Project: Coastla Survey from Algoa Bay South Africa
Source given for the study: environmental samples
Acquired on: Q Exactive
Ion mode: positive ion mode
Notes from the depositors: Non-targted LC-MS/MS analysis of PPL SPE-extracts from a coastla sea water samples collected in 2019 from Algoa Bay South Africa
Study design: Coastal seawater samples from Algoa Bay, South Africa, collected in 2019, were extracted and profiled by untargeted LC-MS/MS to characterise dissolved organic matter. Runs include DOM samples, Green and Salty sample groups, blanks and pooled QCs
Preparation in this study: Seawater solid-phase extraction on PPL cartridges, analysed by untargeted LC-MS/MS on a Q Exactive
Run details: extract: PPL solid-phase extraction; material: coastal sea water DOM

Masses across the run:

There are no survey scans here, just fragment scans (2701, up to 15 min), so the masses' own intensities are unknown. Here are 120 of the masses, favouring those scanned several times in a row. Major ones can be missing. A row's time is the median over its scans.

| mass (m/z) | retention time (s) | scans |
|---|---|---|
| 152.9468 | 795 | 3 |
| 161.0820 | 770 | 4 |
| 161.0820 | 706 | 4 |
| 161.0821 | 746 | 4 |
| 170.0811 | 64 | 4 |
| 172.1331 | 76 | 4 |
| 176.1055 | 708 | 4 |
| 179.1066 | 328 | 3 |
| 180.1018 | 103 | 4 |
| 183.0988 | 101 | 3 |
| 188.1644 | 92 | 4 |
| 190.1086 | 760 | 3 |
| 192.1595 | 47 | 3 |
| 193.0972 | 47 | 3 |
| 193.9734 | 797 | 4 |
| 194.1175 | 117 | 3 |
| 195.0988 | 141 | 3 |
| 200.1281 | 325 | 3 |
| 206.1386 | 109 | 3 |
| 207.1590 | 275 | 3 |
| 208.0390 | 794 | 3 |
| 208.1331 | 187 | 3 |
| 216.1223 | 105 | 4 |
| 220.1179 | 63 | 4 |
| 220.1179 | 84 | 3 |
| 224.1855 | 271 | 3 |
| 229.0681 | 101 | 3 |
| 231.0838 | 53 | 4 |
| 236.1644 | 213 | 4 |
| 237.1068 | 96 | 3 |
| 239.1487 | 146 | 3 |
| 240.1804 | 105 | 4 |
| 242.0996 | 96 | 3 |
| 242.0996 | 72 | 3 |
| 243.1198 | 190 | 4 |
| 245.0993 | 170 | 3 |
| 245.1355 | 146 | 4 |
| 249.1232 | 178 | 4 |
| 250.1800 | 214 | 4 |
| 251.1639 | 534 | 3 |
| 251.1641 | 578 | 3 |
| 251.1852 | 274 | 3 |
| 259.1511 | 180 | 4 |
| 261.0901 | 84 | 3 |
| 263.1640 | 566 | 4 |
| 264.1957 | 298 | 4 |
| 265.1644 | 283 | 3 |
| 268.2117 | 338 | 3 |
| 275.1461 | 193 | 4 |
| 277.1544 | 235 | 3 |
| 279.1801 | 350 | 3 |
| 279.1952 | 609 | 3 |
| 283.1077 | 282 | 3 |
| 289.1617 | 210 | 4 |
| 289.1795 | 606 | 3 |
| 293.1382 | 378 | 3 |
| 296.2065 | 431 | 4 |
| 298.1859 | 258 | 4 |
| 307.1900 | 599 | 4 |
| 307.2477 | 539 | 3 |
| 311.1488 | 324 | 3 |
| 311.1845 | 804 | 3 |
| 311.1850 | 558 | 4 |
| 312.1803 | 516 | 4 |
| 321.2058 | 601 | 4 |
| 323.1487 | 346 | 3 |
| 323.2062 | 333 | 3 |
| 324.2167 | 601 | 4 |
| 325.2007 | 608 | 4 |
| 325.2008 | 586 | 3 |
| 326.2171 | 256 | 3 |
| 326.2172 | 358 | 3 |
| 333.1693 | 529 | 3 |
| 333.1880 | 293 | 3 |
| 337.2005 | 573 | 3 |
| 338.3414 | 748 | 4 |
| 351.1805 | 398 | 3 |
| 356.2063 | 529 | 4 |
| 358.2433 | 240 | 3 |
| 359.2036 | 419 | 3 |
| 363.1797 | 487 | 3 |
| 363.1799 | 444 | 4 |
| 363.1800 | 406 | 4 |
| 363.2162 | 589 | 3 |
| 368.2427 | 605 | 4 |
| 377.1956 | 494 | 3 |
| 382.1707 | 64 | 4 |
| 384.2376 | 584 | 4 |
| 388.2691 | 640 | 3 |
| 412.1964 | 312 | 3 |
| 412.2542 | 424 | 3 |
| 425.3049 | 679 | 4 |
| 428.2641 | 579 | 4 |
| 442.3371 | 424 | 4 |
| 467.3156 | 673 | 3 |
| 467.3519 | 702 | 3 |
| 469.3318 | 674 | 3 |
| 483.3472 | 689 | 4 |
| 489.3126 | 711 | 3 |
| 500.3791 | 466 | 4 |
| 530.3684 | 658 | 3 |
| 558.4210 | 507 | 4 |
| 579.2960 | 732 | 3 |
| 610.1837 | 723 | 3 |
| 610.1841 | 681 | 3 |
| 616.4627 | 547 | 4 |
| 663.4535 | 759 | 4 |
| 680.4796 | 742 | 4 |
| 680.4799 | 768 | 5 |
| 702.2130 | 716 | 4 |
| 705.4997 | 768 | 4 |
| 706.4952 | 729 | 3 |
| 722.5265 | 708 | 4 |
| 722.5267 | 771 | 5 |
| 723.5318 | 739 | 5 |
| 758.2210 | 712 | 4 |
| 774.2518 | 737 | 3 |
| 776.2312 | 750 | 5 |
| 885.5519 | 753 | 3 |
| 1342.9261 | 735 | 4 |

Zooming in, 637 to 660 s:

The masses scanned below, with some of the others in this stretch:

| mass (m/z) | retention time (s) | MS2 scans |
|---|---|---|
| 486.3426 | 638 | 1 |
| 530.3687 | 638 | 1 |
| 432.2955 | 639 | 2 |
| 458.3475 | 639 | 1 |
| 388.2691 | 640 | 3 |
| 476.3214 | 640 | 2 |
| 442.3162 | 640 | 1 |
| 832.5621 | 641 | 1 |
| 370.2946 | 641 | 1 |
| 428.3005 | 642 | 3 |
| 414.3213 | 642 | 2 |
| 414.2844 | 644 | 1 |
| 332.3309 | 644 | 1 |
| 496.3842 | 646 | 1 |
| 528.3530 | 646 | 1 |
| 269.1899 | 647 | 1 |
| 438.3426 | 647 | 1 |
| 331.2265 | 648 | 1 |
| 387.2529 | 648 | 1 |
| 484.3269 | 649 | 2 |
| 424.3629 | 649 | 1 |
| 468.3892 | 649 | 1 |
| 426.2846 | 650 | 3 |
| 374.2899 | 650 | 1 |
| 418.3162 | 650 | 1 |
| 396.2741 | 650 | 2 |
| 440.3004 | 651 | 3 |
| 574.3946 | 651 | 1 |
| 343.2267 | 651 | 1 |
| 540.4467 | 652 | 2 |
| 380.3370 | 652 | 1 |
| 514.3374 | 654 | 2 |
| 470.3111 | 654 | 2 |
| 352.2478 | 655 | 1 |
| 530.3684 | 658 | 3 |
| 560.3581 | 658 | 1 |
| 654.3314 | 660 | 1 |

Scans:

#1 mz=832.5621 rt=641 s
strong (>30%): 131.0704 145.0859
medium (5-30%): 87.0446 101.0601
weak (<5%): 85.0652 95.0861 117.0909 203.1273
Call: Best ion formula, uncertain: C40H82NO16+. Confidence 0.55.
Annotated peaks:
  87.0446: C4H7O2+
  101.0601: C5H9O2+
  131.0704: C6H11O3+
  145.0859: C7H13O3+

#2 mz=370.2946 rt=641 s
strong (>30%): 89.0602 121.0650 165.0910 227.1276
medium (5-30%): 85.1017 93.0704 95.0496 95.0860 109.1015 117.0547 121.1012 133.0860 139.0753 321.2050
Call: Ion C21H40NO4+, likely [M+NH4]+ of C21H36O4; structure open. Confidence 0.96. Class: Phenol ethers.
Annotated peaks:
  85.1017: C6H13+
  93.0704: C7H9+
  95.0496: C6H7O+
  95.0860: C7H11+
  109.1015: C8H13+
  117.0547: C5H9O3+
  121.0650: C8H9O+
  139.0753: C8H11O2+
  165.0910: C10H13O2+
  227.1276: C12H19O4+
Chance of each structure for C21H36O4 [M+NH4]+:
  CCCCCCC(C)(C)c1ccc(OCCOCCOCCO)cc1 (0.29)
  not listed (0.71)

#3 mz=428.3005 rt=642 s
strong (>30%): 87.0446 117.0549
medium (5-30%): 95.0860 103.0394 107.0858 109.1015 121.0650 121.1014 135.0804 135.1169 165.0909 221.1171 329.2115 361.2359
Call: Ion C23H42NO6+, likely [M+NH4]+ of C23H38O6; structure open. Confidence 0.83.
Annotated peaks:
  87.0446: C4H7O2+
  95.0860: C7H11+
  103.0394: C4H7O3+
  107.0858: C8H11+
  109.1015: C8H13+
  117.0549: C5H9O3+
  121.0650: C8H9O+
  135.0804: C9H11O+
  135.1169: C10H15+
  165.0909: C10H13O2+
  221.1171: C13H17O3+
  329.2115: C21H29O3+

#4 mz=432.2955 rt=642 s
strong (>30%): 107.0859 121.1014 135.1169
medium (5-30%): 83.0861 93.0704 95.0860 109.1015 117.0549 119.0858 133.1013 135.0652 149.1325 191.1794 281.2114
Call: Ion C22H42NO7+, likely [M+NH4]+ of C22H38O7; structure open. Confidence 0.98.
Annotated peaks:
  83.0861: C6H11+
  93.0704: C7H9+
  95.0860: C7H11+
  107.0859: C8H11+
  109.1015: C8H13+
  117.0549: C5H9O3+
  119.0858: C9H11+
  135.0652: C5H11O4+
  135.1169: C10H15+
  149.1325: C11H17+
  191.1794: C14H23+
  281.2114: C17H29O3+

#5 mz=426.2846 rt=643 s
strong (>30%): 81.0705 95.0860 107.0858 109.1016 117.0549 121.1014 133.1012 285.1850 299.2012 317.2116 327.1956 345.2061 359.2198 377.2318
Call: Ion C23H40NO6+, likely [M+NH4]+ of C23H36O6; structure open. Confidence 0.80.
Annotated peaks:
  81.0705: C6H9+
  95.0860: C7H11+
  107.0858: C8H11+
  109.1016: C8H13+
  117.0549: C5H9O3+
  299.2012: C20H27O2+
  317.2116: C20H29O3+
  327.1956: C21H27O3+
  345.2061: C21H29O4+
  377.2318: C22H33O5+

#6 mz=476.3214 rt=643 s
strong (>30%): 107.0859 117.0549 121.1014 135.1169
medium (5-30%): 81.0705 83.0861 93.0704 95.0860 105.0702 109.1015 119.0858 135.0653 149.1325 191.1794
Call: Ion C24H46NO8+, likely [M+NH4]+ of C24H42O8; structure open. Confidence 0.96.
Annotated peaks:
  81.0705: C6H9+
  83.0861: C6H11+
  93.0704: C7H9+
  95.0860: C7H11+
  105.0702: C8H9+
  107.0859: C8H11+
  109.1015: C8H13+
  117.0549: C5H9O3+
  119.0858: C9H11+
  135.0653: C5H11O4+
  135.1169: C10H15+
  149.1325: C11H17+
  191.1794: C14H23+

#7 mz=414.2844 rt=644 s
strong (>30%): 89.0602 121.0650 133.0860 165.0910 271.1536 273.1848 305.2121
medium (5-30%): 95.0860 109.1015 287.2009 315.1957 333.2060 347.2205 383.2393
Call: Best ion formula, uncertain: C22H40NO6+. Confidence 0.85.
Annotated peaks:
  95.0860: C7H11+
  109.1015: C8H13+
  121.0650: C8H9O+
  165.0910: C10H13O2+
  271.1536: C14H23O5+
  287.2009: C19H27O2+
  305.2121: C19H29O3+
  315.1957: C20H27O3+
  333.2060: C20H29O4+

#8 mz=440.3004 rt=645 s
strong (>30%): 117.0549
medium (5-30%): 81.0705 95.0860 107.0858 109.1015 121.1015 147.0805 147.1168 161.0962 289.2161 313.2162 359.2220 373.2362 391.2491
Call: Ion C24H42NO6+, likely [M+NH4]+ of C24H38O6; structure open. Confidence 0.95.
Annotated peaks:
  81.0705: C6H9+
  95.0860: C7H11+
  107.0858: C8H11+
  109.1015: C8H13+
  117.0549: C5H9O3+
  147.0805: C10H11O+
  147.1168: C11H15+
  161.0962: C11H13O+
  289.2161: C19H29O2+
  313.2162: C21H29O2+
  359.2220: C22H31O4+
  391.2491: C23H35O5+

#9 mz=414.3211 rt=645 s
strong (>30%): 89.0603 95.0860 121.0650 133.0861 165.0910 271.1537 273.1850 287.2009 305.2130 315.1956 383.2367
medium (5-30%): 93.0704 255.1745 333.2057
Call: Composition C23H44NO5+; not identified further. Confidence 0.95.
Annotated peaks:
  93.0704: C7H9+
  95.0860: C7H11+
  121.0650: C8H9O+
  165.0910: C10H13O2+
  271.1537: C14H23O5+

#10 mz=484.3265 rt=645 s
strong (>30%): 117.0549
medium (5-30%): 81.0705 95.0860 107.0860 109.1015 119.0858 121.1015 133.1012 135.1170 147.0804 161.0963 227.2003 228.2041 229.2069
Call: Ion C26H46NO7+, likely [M+NH4]+ of C26H42O7; structure open. Confidence 0.70.
Annotated peaks:
  81.0705: C6H9+
  95.0860: C7H11+
  107.0860: C8H11+
  109.1015: C8H13+
  117.0549: C5H9O3+
  119.0858: C9H11+
  135.1170: C10H15+
  147.0804: C10H11O+
  161.0963: C11H13O+
  227.2003: C14H27O2+

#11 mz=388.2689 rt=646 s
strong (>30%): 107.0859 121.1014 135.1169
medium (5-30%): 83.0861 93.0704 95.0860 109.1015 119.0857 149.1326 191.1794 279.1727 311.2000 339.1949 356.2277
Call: Ion C20H38NO6+, likely [M+NH4]+ of C20H34O6; structure open. Confidence 0.96.
Annotated peaks:
  83.0861: C6H11+
  93.0704: C7H9+
  95.0860: C7H11+
  107.0859: C8H11+
  109.1015: C8H13+
  119.0857: C9H11+
  135.1169: C10H15+
  149.1326: C11H17+
  191.1794: C14H23+

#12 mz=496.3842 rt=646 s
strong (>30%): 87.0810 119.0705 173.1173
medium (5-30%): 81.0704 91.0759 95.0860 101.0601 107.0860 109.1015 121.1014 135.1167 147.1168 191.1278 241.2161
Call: Low-mass fragments fit 173.1173 C9H17O3+, 147.1168 C11H15+, 135.1167 C10H15+, 119.0705 C5H11O3+, 109.1015 C8H13+, 107.0860 C8H11+, 101.0601 C5H9O2+, 95.0860 C7H11+, 91.0759 C4H11O2+.

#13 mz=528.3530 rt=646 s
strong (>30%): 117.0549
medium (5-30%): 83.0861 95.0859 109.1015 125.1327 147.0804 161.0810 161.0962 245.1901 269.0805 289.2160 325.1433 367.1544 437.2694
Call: Ion C28H50NO8+, likely [M+NH4]+ of C28H46O8; structure open. Confidence 0.93.
Annotated peaks:
  83.0861: C6H11+
  95.0859: C7H11+
  109.1015: C8H13+
  117.0549: C5H9O3+
  125.1327: C9H17+
  147.0804: C10H11O+
  161.0810: C7H13O4+
  161.0962: C11H13O+
  245.1901: C17H25O+
  269.0805: C16H13O4+
  289.2160: C19H29O2+

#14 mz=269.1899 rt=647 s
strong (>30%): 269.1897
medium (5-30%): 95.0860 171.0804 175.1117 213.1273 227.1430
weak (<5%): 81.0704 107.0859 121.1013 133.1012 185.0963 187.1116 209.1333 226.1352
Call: Composition C19H25O+; not identified further. Confidence 1.00.
Annotated peaks:
  81.0704: C6H9+
  95.0860: C7H11+
  107.0859: C8H11+
  171.0804: C12H11O+ (loss of C7H14)
  175.1117: C12H15O+ (loss of C7H10)
  185.0963: C13H13O+ (loss of C6H12)
  187.1116: C13H15O+ (loss of C6H10)
  209.1333: C16H17+ (loss of C3H8O)
  213.1273: C15H17O+ (loss of C4H8)
  227.1430: C16H19O+ (loss of C3H6)
  269.1897: C19H25O+ (precursor)

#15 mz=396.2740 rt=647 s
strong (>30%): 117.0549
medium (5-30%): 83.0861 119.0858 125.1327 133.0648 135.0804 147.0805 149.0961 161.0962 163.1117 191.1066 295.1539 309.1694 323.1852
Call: Ion C22H38NO5+, likely [M+NH4]+ of C22H34O5; structure open. Confidence 0.97.
Annotated peaks:
  83.0861: C6H11+
  117.0549: C5H9O3+
  119.0858: C9H11+
  125.1327: C9H17+
  133.0648: C9H9O+
  135.0804: C9H11O+
  147.0805: C10H11O+
  149.0961: C10H13O+
  161.0962: C11H13O+
  163.1117: C11H15O+
  191.1066: C12H15O2+
  295.1539: C16H23O5+
  309.1694: C17H25O5+ (loss of C5H13N)
  323.1852: C18H27O5+ (loss of C4H11N)

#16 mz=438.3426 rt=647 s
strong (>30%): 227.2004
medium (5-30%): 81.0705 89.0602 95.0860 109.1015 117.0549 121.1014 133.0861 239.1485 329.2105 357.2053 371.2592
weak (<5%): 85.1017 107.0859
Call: Ion C22H48NO7+, likely [M+NH4]+ of C22H44O7; structure open. Confidence 0.94.
Annotated peaks:
  81.0705: C6H9+
  85.1017: C6H13+
  89.0602: C4H9O2+
  95.0860: C7H11+
  107.0859: C8H11+
  109.1015: C8H13+
  117.0549: C5H9O3+
  227.2004: C14H27O2+
  239.1485: C10H23O6+
Chance of each structure for C22H44O7 [M+NH4]+:
  CCCCCCCCCCCC(=O)OCCOCCOCCOCCOCCO (0.44)
  not listed (0.56)

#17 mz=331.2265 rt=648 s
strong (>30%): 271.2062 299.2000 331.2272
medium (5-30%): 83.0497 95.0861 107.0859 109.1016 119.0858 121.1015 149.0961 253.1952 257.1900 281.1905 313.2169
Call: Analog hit: 7-hydroxy-1,4a-dimethyl-9-oxo-7-propan-2-yl-2,3,4,4b,5,6,10,10a-octahydrophenanthrene-1-carboxylic acid | CC(C)C1(O)C=C2C(=O)CC3C(C)(C(=O)O)CCCC3(C)C2CC1 | [M+H-H2O]+ | delta +14.0157 | +CH2. Ion formula C21H31O3+. The scaffold is a hypothesis.
Annotated peaks:
  95.0861: C7H11+
  107.0859: C8H11+
  109.1016: C8H13+
  119.0858: C9H11+
  149.0961: C10H13O+
  253.1952: C19H25+ (loss of C2H6O3)
  271.2062: C19H27O+ (loss of C2H4O2)
  299.2000: C20H27O2+ (loss of CH4O)
  313.2169: C21H29O2+ (loss of H2O)
  331.2272: C21H31O3+ (precursor)

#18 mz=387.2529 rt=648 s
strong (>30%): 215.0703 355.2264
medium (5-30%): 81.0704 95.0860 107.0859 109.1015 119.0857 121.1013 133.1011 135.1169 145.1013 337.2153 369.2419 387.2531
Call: Composition C24H35O4+; not identified further. Confidence 1.00.
Annotated peaks:
  81.0704: C6H9+
  95.0860: C7H11+
  107.0859: C8H11+
  109.1015: C8H13+
  119.0857: C9H11+
  135.1169: C10H15+
  145.1013: C11H13+
  215.0703: C13H11O3+
  355.2264: C23H31O3+ (loss of CH4O)
  369.2419: C24H33O3+ (loss of H2O)
  387.2531: C24H35O4+ (precursor)

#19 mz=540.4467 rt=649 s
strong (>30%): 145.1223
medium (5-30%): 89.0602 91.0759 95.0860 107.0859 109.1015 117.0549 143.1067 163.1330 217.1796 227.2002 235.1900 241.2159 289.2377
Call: Best ion formula, uncertain: C28H62NO8+. This spectrum alone may not be enough to confirm it. Confidence 0.79.
Annotated peaks:
  91.0759: C4H11O2+
  95.0860: C7H11+
  107.0859: C8H11+
  109.1015: C8H13+
  117.0549: C5H9O3+
  143.1067: C8H15O2+
  145.1223: C8H17O2+
  163.1330: C8H19O3+
  217.1796: C12H25O3+
  227.2002: C14H27O2+
  235.1900: C12H27O4+
  241.2159: C15H29O2+
  289.2377: C16H33O4+
Chance of each structure for C28H58O8 [M+NH4]+:
  CCCCCCCCCCCCCCOCCOCCOCCOCCOCCOCCOCCO (0.38)
  not listed (0.62)

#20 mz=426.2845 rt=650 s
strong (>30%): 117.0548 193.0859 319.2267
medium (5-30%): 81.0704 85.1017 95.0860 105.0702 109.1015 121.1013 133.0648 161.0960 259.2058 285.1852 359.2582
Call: Ion C23H40NO6+, likely [M+NH4]+ of C23H36O6; structure open. Confidence 0.89.
Annotated peaks:
  81.0704: C6H9+
  85.1017: C6H13+
  95.0860: C7H11+
  105.0702: C8H9+
  109.1015: C8H13+
  117.0548: C5H9O3+
  133.0648: C9H9O+
  161.0960: C11H13O+
  193.0859: C11H13O3+
  259.2058: C18H27O+
  319.2267: C20H31O3+

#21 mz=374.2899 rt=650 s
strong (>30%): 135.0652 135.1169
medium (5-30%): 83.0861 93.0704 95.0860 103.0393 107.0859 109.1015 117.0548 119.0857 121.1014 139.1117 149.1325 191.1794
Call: Ion C20H40NO5+, likely [M+NH4]+ of C20H36O5; structure open. Confidence 0.98.
Annotated peaks:
  83.0861: C6H11+
  93.0704: C7H9+
  95.0860: C7H11+
  103.0393: C4H7O3+
  107.0859: C8H11+
  109.1015: C8H13+
  117.0548: C5H9O3+
  119.0857: C9H11+
  135.0652: C5H11O4+
  135.1169: C10H15+
  139.1117: C9H15O+
  149.1325: C11H17+
  191.1794: C14H23+

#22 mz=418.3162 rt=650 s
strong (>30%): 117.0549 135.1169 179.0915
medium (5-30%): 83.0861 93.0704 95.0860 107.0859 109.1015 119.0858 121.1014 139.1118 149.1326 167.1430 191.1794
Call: Ion C22H44NO6+, likely [M+NH4]+ of C22H40O6; structure open. Confidence 0.97.
Annotated peaks:
  83.0861: C6H11+
  93.0704: C7H9+
  95.0860: C7H11+
  107.0859: C8H11+
  109.1015: C8H13+
  117.0549: C5H9O3+
  119.0858: C9H11+
  135.1169: C10H15+
  139.1118: C9H15O+
  149.1326: C11H17+
  167.1430: C11H19O+
  179.0915: C7H15O5+
  191.1794: C14H23+

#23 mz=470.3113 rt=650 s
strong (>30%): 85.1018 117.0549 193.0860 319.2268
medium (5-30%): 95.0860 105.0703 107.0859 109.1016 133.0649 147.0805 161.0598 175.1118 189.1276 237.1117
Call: Ion C25H44NO7+, likely [M+NH4]+ of C25H40O7; structure open. Confidence 0.90.
Annotated peaks:
  85.1018: C6H13+
  95.0860: C7H11+
  105.0703: C8H9+
  107.0859: C8H11+
  109.1016: C8H13+
  117.0549: C5H9O3+
  133.0649: C9H9O+
  147.0805: C10H11O+
  161.0598: C10H9O2+
  175.1118: C12H15O+
  189.1276: C13H17O+
  193.0860: C11H13O3+
  237.1117: C13H17O4+
  319.2268: C20H31O3+

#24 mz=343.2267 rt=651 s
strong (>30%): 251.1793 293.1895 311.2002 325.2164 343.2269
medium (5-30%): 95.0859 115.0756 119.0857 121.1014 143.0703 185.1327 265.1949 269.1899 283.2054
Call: Composition C22H31O3+; not identified further. Confidence 1.00.
Annotated peaks:
  95.0859: C7H11+
  115.0756: C6H11O2+
  119.0857: C9H11+
  143.0703: C7H11O3+
  185.1327: C14H17+
  251.1793: C19H23+ (loss of C3H8O3)
  265.1949: C20H25+ (loss of C2H6O3)
  269.1899: C19H25O+ (loss of C3H6O2)
  283.2054: C20H27O+ (loss of C2H4O2)
  293.1895: C21H25O+
  311.2002: C21H27O2+ (loss of CH4O)
  325.2164: C22H29O2+ (loss of H2O)
  343.2269: C22H31O3+ (precursor)

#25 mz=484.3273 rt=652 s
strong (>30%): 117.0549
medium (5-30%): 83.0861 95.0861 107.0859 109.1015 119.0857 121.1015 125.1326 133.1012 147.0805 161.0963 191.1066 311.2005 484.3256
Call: Ion C26H46NO7+, likely [M+NH4]+ of C26H42O7; structure open. Confidence 0.71.
Annotated peaks:
  83.0861: C6H11+
  95.0861: C7H11+
  107.0859: C8H11+
  109.1015: C8H13+
  117.0549: C5H9O3+
  119.0857: C9H11+
  125.1326: C9H17+
  147.0805: C10H11O+
  161.0963: C11H13O+
  191.1066: C12H15O2+
  484.3256: C26H46NO7+ (precursor)

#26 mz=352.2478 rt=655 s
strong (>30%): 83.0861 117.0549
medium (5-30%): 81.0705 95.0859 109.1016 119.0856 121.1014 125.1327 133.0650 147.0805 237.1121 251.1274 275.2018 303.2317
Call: Ion C20H34NO4+, likely [M+NH4]+ of C20H30O4; structure open. Confidence 0.95.
Annotated peaks:
  81.0705: C6H9+
  83.0861: C6H11+
  95.0859: C7H11+
  109.1016: C8H13+
  117.0549: C5H9O3+
  119.0856: C9H11+
  125.1327: C9H17+
  133.0650: C9H9O+
  147.0805: C10H11O+
  237.1121: C13H17O4+
  251.1274: C14H19O4+

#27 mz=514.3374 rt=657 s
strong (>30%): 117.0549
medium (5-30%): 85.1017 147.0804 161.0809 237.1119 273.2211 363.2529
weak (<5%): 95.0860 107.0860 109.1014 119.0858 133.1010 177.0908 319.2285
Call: Ion C27H48NO8+, likely [M+NH4]+ of C27H44O8; structure open. Confidence 0.94.
Annotated peaks:
  85.1017: C6H13+
  95.0860: C7H11+
  117.0549: C5H9O3+
  147.0804: C10H11O+
  161.0809: C7H13O4+
  237.1119: C13H17O4+
  273.2211: C19H29O+
  363.2529: C22H35O4+

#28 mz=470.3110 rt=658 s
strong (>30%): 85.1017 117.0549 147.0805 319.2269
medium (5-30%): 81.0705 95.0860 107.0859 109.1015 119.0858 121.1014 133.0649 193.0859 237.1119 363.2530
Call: Ion C25H44NO7+, likely [M+NH4]+ of C25H40O7; structure open. Confidence 0.90.
Annotated peaks:
  81.0705: C6H9+
  85.1017: C6H13+
  95.0860: C7H11+
  107.0859: C8H11+
  109.1015: C8H13+
  117.0549: C5H9O3+
  119.0858: C9H11+
  133.0649: C9H9O+
  147.0805: C10H11O+
  193.0859: C11H13O3+
  237.1119: C13H17O4+
  319.2269: C20H31O3+
  363.2530: C22H35O4+

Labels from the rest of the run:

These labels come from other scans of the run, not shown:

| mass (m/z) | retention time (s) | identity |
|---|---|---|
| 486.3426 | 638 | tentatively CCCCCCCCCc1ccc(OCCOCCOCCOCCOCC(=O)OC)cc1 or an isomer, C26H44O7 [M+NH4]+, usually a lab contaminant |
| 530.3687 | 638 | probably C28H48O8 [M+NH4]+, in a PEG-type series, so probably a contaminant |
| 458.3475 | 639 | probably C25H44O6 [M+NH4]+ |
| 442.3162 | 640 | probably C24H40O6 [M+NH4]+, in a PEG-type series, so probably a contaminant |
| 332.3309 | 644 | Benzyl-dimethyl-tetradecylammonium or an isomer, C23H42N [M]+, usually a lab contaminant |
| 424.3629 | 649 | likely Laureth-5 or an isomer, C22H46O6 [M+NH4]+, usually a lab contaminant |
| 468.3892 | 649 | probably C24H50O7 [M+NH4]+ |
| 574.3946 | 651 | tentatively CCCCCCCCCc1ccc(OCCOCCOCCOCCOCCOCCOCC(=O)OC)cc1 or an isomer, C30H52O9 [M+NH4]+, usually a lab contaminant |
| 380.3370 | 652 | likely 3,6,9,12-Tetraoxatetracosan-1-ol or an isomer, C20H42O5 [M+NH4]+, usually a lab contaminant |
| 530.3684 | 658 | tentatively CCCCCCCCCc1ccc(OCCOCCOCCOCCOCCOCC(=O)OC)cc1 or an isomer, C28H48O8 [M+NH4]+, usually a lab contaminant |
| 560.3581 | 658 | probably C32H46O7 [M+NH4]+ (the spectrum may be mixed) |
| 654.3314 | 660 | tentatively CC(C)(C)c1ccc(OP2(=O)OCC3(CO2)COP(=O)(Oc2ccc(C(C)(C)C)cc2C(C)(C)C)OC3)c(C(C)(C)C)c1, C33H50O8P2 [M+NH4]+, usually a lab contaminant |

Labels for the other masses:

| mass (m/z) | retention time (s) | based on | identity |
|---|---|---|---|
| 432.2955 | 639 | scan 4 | probably C22H38O7 [M+NH4]+ |
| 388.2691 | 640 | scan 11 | probably C20H34O6 [M+NH4]+ |
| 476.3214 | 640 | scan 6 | probably C24H42O8 [M+NH4]+ |
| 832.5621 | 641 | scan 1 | tentatively C40H82NO16+ |
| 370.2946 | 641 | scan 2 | probably C21H36O4 [M+NH4]+ |
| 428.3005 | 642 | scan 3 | probably C23H38O6 [M+NH4]+ |
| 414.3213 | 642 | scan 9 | C23H44NO5+ |
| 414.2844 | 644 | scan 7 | tentatively C22H40NO6+ |
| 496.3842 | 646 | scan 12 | unknown |
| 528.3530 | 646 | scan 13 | probably C28H46O8 [M+NH4]+, in a PEG-type series, so probably a contaminant |
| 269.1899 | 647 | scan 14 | C19H25O+ |
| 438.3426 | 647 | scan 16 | probably C22H44O7 [M+NH4]+ |
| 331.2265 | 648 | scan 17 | C21H31O3+ |
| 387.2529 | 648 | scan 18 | C24H35O4+ |
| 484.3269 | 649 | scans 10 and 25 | probably C26H42O7 [M+NH4]+, in a PEG-type series, so probably a contaminant |
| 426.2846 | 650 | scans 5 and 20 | probably C23H36O6 [M+NH4]+ |
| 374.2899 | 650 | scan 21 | probably C20H36O5 [M+NH4]+ |
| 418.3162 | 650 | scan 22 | probably C22H40O6 [M+NH4]+ |
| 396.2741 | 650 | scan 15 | probably C22H34O5 [M+NH4]+, in a PEG-type series, so probably a contaminant |
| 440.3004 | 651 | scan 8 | probably C24H38O6 [M+NH4]+, in a PEG-type series, so probably a contaminant |
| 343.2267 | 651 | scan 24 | C22H31O3+ |
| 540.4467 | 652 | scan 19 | tentatively C28H62NO8+, in a PEG-type series, so probably a contaminant |
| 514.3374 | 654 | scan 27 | probably C27H44O8 [M+NH4]+ |
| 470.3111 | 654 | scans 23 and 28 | probably C25H40O7 [M+NH4]+ |
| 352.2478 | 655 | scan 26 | probably C20H30O4 [M+NH4]+, in a PEG-type series, so probably a contaminant |